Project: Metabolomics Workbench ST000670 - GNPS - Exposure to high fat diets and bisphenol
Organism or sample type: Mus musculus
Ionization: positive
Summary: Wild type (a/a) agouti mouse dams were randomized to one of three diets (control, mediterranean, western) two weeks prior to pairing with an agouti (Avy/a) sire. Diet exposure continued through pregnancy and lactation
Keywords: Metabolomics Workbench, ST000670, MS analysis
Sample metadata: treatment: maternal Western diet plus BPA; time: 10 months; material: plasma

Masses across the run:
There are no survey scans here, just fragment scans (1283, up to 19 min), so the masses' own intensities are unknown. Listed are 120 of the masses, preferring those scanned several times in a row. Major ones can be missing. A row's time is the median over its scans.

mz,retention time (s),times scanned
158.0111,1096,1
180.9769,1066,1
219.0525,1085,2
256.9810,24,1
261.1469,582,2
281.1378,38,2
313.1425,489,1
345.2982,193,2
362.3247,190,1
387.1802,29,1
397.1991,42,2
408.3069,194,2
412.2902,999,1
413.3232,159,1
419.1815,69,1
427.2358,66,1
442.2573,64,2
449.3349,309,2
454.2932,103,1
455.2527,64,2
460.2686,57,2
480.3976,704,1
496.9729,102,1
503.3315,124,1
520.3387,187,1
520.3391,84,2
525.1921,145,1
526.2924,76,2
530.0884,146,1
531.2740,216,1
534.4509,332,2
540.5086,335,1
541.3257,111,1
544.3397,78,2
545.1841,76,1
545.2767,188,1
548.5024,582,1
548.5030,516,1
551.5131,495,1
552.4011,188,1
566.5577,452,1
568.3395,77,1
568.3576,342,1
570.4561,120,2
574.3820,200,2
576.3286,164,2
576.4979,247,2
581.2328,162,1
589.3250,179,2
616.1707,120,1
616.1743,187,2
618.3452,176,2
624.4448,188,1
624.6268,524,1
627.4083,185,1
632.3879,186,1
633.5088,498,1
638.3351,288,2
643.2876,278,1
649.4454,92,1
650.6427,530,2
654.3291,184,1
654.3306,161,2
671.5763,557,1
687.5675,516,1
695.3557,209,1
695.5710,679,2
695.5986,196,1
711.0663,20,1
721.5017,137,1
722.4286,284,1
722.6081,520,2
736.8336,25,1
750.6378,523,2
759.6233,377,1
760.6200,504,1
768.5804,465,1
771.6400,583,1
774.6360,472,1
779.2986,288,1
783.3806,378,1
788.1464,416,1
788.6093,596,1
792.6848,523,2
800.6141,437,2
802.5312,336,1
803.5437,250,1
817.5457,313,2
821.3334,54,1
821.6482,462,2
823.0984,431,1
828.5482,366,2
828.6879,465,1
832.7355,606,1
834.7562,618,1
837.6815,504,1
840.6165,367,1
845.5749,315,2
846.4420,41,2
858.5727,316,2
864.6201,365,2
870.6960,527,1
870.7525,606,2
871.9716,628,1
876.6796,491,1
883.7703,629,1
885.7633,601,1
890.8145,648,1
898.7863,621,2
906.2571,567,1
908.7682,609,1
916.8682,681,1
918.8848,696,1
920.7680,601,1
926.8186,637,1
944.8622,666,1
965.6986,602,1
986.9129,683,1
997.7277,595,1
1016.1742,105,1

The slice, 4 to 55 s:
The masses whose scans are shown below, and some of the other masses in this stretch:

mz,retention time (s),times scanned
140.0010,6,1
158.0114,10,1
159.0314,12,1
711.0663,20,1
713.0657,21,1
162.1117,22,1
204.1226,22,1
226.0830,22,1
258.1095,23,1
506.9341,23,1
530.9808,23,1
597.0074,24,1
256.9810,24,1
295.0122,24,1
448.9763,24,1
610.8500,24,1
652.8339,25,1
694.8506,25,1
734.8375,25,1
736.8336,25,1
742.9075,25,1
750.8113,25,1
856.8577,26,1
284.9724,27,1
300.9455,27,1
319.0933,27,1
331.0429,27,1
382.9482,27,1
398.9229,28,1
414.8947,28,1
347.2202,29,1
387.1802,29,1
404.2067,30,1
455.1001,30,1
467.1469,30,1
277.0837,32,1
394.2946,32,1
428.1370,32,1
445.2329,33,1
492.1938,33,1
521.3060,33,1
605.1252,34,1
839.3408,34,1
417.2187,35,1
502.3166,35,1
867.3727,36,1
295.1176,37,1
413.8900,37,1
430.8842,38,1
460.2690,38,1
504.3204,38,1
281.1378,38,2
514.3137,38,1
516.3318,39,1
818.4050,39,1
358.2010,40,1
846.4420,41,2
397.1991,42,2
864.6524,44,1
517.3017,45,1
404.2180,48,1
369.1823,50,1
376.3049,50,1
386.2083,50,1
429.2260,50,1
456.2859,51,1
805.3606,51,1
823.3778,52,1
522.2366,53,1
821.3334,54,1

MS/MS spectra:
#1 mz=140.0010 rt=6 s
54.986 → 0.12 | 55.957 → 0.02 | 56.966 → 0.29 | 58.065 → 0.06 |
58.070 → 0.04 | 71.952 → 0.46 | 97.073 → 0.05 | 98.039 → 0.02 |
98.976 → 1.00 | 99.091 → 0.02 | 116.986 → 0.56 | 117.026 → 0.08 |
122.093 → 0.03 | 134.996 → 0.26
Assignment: Reads as inorganic or metal-containing ion.

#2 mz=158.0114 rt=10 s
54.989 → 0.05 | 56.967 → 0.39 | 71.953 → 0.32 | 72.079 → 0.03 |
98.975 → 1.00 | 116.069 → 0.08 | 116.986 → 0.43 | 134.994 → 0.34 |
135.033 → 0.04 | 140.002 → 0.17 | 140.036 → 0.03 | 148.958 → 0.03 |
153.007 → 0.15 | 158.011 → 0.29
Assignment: Reads as inorganic or metal-containing ion.

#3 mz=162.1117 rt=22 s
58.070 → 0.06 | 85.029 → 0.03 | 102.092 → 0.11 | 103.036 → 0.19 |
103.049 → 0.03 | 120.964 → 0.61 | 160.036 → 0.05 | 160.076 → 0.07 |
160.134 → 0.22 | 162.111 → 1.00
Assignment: Ion formula probably C7H16NO3+. A better scan would help confirm this.

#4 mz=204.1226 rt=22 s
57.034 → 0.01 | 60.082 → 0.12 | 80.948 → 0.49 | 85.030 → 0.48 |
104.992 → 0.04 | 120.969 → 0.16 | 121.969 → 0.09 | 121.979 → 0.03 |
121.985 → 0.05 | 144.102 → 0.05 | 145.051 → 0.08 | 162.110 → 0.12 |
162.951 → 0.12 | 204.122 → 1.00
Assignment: Ion formula C9H18NO4+; adduct and structure open. A better scan would help confirm this.

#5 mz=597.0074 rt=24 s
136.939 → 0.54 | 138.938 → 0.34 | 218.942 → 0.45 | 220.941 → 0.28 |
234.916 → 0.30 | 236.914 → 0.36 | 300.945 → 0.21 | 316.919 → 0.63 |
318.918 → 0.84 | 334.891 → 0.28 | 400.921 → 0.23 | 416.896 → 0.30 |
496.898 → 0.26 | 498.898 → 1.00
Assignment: Reads as inorganic or metal-containing ion.

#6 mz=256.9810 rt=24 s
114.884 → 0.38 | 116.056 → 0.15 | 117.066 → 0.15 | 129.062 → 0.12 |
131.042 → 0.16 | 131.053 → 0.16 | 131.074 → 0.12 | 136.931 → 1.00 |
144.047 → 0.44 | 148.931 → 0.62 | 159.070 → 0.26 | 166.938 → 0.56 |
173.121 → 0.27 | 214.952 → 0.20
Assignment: Reads as inorganic or metal-containing ion.

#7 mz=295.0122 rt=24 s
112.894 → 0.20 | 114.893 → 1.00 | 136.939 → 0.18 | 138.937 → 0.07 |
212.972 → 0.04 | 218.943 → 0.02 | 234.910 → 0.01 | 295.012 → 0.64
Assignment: Reads as inorganic or metal-containing ion.

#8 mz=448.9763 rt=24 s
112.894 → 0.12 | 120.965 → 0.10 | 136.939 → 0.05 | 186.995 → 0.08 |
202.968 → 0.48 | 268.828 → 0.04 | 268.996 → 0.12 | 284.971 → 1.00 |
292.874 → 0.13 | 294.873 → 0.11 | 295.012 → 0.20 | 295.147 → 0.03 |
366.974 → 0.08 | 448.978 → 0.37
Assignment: Reads as inorganic or metal-containing ion.

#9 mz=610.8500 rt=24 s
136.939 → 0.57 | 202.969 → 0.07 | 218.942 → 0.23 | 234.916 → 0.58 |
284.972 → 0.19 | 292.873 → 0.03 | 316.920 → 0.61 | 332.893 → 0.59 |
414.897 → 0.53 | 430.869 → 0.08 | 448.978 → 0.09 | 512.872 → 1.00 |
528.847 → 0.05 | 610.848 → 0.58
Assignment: Reads as inorganic or metal-containing ion.

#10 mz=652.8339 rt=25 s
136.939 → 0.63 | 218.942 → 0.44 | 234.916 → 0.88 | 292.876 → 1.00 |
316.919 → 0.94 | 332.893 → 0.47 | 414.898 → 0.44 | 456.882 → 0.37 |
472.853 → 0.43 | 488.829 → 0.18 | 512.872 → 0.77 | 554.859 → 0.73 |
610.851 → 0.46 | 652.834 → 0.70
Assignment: Reads as inorganic or metal-containing ion.

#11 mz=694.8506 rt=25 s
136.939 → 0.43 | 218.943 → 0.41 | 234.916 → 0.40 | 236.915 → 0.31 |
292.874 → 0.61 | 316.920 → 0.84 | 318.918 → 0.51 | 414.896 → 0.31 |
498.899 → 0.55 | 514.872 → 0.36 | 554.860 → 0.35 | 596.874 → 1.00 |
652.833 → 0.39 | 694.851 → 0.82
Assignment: Reads as inorganic or metal-containing ion.

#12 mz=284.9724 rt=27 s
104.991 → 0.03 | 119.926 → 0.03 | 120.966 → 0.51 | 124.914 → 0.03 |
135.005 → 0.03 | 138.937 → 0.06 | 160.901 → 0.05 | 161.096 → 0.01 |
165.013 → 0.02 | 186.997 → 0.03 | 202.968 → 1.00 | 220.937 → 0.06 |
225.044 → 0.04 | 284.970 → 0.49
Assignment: Reads as inorganic or metal-containing ion.

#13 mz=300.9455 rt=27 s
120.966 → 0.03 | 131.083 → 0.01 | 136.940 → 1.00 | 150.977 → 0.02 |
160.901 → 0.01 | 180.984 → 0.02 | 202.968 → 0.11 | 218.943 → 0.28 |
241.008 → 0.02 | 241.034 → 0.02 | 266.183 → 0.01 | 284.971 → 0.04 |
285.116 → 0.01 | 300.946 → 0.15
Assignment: Reads as inorganic or metal-containing ion.

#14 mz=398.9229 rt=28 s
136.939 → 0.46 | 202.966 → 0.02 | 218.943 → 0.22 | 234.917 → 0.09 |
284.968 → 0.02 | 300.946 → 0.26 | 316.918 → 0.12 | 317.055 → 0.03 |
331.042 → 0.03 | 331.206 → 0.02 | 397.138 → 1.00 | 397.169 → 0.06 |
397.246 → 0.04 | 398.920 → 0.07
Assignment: Reads as inorganic or metal-containing ion.

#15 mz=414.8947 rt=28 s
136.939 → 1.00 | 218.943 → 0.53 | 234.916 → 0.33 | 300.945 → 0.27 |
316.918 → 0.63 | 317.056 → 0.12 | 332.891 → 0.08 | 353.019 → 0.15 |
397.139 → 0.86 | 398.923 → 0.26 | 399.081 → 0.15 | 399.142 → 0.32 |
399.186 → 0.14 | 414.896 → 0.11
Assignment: Reads as inorganic or metal-containing ion.

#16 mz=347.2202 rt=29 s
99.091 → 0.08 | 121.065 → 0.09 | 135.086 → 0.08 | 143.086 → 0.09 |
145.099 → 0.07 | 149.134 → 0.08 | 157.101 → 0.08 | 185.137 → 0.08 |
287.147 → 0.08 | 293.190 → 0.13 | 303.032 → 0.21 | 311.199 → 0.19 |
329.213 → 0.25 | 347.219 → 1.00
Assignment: Mass differences fit 2 H2O to 311.199. Low-mass fragments fit 157.101 C12H13+, 143.086 C11H11+, 121.065 C8H9O+, 99.091 C5H11N2+. No confident formula. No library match.

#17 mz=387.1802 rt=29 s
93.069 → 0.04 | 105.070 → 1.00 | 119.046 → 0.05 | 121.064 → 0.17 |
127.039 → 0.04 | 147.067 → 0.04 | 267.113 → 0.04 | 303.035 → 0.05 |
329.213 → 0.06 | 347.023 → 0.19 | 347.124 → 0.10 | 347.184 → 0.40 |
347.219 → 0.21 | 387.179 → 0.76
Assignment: [M+H]+ of C22H26O6; best candidate, uncertain: Cc1ccc(C2OC3COC(c4ccc(C)cc4)OC3C(C(O)CO)O2)cc1. A better scan would help confirm this.
Peaks: 387.179: C22H27O6+ (precursor) | 121.064: C8H9O+ | 105.070: C8H9+ | 93.069: C7H9+
Possible structures for C22H26O6 [M+H]+ (probability): Cc1ccc(C2OC3COC(c4ccc(C)cc4)OC3C(C(O)CO)O2)cc1, p=0.61 | none of these, p=0.39

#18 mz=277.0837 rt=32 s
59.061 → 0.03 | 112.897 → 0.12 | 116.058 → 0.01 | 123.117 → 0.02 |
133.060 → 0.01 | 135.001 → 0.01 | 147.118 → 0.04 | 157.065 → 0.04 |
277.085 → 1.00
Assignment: Low-mass fragments fit 123.117 C9H15+, 59.061 C2H7N2+. No confident formula. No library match.

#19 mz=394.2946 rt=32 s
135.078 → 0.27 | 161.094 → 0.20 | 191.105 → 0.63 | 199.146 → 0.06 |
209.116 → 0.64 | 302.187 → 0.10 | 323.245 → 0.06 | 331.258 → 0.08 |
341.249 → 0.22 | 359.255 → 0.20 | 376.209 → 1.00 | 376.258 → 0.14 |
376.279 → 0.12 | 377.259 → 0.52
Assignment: Ion formula probably C23H40NO4+.
Peaks: 376.258: C23H36O4+• | 359.255: C23H35O3+ loss of H2O + NH3 | 341.249: C23H33O2+ loss of 2 H2O + NH3 | 209.116: C12H17O3+ | 199.146: C15H19+ | 191.105: C12H15O2+ | 161.094: C11H13O+

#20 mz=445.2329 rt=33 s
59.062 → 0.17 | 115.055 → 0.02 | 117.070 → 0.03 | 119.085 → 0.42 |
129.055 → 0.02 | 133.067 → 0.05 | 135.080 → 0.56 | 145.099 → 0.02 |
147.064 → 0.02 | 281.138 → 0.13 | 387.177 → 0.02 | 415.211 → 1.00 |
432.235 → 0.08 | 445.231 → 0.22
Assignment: Ion formula C24H33N2O6+; adduct and structure open. This ion alone may not settle the call.

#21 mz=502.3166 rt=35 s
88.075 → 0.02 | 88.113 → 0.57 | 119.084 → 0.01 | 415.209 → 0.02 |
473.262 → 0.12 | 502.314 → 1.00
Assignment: Low-mass fragments fit 88.113 C5H14N+. Formula candidates: C29H44NO6+ 0.29. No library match.

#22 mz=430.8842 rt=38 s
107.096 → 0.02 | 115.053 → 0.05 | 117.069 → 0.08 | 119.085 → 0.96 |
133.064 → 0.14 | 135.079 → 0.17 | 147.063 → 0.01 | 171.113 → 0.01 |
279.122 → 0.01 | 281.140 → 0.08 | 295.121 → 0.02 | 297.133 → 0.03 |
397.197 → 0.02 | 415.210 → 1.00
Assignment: Low-mass fragments fit 119.085 C9H11+, 117.069 C9H9+, 115.053 C9H7+. No confident formula. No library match.

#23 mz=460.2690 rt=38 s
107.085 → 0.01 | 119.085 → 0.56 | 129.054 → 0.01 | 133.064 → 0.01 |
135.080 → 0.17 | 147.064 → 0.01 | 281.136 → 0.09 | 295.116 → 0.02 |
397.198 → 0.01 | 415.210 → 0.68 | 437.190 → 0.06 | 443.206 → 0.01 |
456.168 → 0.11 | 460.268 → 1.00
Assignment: Ion formula probably C26H38NO6+.
Peaks: 460.268: C26H38NO6+ (precursor) | 415.210: C24H31O6+ loss of C2H7N | 281.136: C15H21O5+ | 135.080: C9H11O+ | 119.085: C9H11+

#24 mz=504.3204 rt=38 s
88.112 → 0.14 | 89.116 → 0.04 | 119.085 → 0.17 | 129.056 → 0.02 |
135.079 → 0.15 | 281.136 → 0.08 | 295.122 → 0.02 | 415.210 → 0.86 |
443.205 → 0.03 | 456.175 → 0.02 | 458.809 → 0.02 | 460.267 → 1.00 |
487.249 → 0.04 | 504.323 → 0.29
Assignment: Low-mass fragments fit 119.085 C9H11+, 88.112 C5H14N+. No confident formula. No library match.

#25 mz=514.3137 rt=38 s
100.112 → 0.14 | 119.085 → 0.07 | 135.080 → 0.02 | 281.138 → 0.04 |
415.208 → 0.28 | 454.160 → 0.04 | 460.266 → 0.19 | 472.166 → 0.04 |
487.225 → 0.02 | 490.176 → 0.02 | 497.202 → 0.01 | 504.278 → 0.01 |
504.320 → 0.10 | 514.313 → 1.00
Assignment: Low-mass fragments fit 119.085 C9H11+, 100.112 C6H14N+. No confident formula. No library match.

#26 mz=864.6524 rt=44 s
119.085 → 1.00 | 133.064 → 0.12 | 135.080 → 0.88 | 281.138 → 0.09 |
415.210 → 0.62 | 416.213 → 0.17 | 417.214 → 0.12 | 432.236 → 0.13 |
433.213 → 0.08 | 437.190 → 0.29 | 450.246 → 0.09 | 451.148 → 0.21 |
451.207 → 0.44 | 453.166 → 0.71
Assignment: Low-mass fragments fit 119.085 C9H11+. No confident formula. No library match.

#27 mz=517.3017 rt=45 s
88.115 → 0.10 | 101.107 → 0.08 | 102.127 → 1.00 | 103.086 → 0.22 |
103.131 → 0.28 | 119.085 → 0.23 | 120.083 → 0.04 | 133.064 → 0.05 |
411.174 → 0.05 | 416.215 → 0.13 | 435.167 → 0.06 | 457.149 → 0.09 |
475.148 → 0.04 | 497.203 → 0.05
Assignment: Low-mass fragments fit 119.085 C9H11+, 103.086 C4H11N2O+, 102.127 C6H16N+, 101.107 C5H13N2+. No confident formula. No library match.

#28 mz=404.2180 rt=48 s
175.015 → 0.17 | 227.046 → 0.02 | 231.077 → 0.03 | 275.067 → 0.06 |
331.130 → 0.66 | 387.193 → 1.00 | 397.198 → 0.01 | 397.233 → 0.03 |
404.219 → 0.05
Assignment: Reads as metal adduct ion.

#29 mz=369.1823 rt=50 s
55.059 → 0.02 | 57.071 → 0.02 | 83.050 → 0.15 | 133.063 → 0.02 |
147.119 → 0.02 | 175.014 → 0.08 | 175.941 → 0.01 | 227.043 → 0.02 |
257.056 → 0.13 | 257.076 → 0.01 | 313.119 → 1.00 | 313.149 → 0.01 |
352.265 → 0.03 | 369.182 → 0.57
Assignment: Ion formula probably C21H25N2O4+.
Peaks: 369.182: C21H25N2O4+ (precursor) | 313.119: C17H17N2O4+ loss of C4H8 | 257.056: C13H9N2O4+

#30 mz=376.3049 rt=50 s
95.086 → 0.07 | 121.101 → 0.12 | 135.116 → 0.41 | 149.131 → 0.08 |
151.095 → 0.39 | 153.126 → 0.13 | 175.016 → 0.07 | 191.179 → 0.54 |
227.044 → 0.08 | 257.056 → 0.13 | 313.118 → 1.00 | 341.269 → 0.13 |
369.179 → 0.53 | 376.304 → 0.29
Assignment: Ion formula probably C20H42NO5+. A better scan would help confirm this.
Peaks: 376.304: C20H42NO5+ (precursor) | 341.269: C20H37O4+ loss of H2O + NH3 | 191.179: C14H23+ | 153.126: C10H17O+ | 151.095: C6H15O4+ | 149.131: C11H17+ | 135.116: C10H15+ | 121.101: C9H13+ | 95.086: C7H11+

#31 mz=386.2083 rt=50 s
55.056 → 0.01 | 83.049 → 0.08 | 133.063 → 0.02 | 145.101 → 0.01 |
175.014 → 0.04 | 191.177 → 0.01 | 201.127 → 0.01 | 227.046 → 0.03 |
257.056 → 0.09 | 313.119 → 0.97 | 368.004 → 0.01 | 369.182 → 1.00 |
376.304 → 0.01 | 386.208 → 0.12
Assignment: Ion formula probably C19H33NO5P+.
Peaks: 386.208: C19H33NO5P+ (precursor) | 369.182: C19H30O5P+ loss of NH3 | 313.119: C15H22O5P+ loss of C4H11N | 257.056: C11H14O5P+ | 175.014: C6H8O4P+ | 83.049: C5H7O+

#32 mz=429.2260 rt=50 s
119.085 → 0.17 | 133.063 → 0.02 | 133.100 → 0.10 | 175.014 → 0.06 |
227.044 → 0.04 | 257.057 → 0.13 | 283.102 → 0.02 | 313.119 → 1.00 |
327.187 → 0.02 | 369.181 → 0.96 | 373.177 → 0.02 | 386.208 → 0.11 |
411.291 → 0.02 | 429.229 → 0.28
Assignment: Low-mass fragments fit 133.100 C10H13+, 119.085 C9H11+. No confident formula. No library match.

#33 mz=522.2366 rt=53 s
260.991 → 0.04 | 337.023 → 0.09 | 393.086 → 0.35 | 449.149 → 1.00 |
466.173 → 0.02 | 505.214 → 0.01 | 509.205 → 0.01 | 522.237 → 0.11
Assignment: Formula candidates: C23H40NO10S+ 0.22. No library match.

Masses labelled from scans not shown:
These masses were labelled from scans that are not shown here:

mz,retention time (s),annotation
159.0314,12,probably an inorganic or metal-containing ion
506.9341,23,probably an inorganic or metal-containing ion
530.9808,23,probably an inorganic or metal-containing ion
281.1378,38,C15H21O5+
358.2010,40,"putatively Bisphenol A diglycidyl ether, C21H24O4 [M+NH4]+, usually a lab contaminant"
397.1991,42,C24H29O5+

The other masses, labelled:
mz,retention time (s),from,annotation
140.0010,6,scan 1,probably an inorganic or metal-containing ion
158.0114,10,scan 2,probably an inorganic or metal-containing ion
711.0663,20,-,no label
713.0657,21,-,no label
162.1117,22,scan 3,tentatively C7H16NO3+
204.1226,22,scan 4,probably C9H18NO4+
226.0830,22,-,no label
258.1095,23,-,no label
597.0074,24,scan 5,probably an inorganic or metal-containing ion
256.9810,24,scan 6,probably an inorganic or metal-containing ion
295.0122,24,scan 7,probably an inorganic or metal-containing ion
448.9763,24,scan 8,probably an inorganic or metal-containing ion
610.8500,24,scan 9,probably an inorganic or metal-containing ion
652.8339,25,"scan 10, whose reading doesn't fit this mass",no label
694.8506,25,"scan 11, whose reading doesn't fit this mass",no label
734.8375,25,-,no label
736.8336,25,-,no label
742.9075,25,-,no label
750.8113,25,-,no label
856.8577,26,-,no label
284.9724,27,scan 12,probably an inorganic or metal-containing ion
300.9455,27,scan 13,probably an inorganic or metal-containing ion
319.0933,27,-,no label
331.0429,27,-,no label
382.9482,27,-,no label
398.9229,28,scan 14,probably an inorganic or metal-containing ion
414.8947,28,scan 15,probably an inorganic or metal-containing ion
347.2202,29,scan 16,no label
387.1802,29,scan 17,"tentatively Cc1ccc(C2OC3COC(c4ccc(C)cc4)OC3C(C(O)CO)O2)cc1, C22H26O6 [M+H]+"
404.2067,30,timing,probably [M+NH4]+ of the molecule that gives 387.1802 (C22H26O6)
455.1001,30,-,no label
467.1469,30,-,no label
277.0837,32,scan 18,no label
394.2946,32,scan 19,tentatively C23H40NO4+
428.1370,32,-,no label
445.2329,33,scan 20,probably C24H33N2O6+
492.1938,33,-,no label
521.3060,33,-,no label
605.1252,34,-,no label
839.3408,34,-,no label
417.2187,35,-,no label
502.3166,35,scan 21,no label
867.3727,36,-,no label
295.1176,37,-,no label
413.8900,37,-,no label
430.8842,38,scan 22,no label
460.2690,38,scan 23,tentatively C26H38NO6+
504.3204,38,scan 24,no label
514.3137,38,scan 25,no label
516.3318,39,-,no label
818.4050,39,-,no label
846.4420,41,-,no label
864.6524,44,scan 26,no label
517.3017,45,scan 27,no label
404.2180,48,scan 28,probably a metal adduct ion
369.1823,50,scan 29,tentatively C21H25N2O4+
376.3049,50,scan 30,tentatively C20H42NO5+
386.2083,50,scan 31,tentatively C19H33NO5P+
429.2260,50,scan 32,no label
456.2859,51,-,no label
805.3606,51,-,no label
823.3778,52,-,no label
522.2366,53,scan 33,no label
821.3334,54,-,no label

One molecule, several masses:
- At 29 s, 2 masses probably come from one molecule, tentatively Cc1ccc(C2OC3COC(c4ccc(C)cc4)OC3C(C(O)CO)O2)cc1 (C22H26O6): 387.1802 [M+H]+ and 404.2067 [M+NH4]+.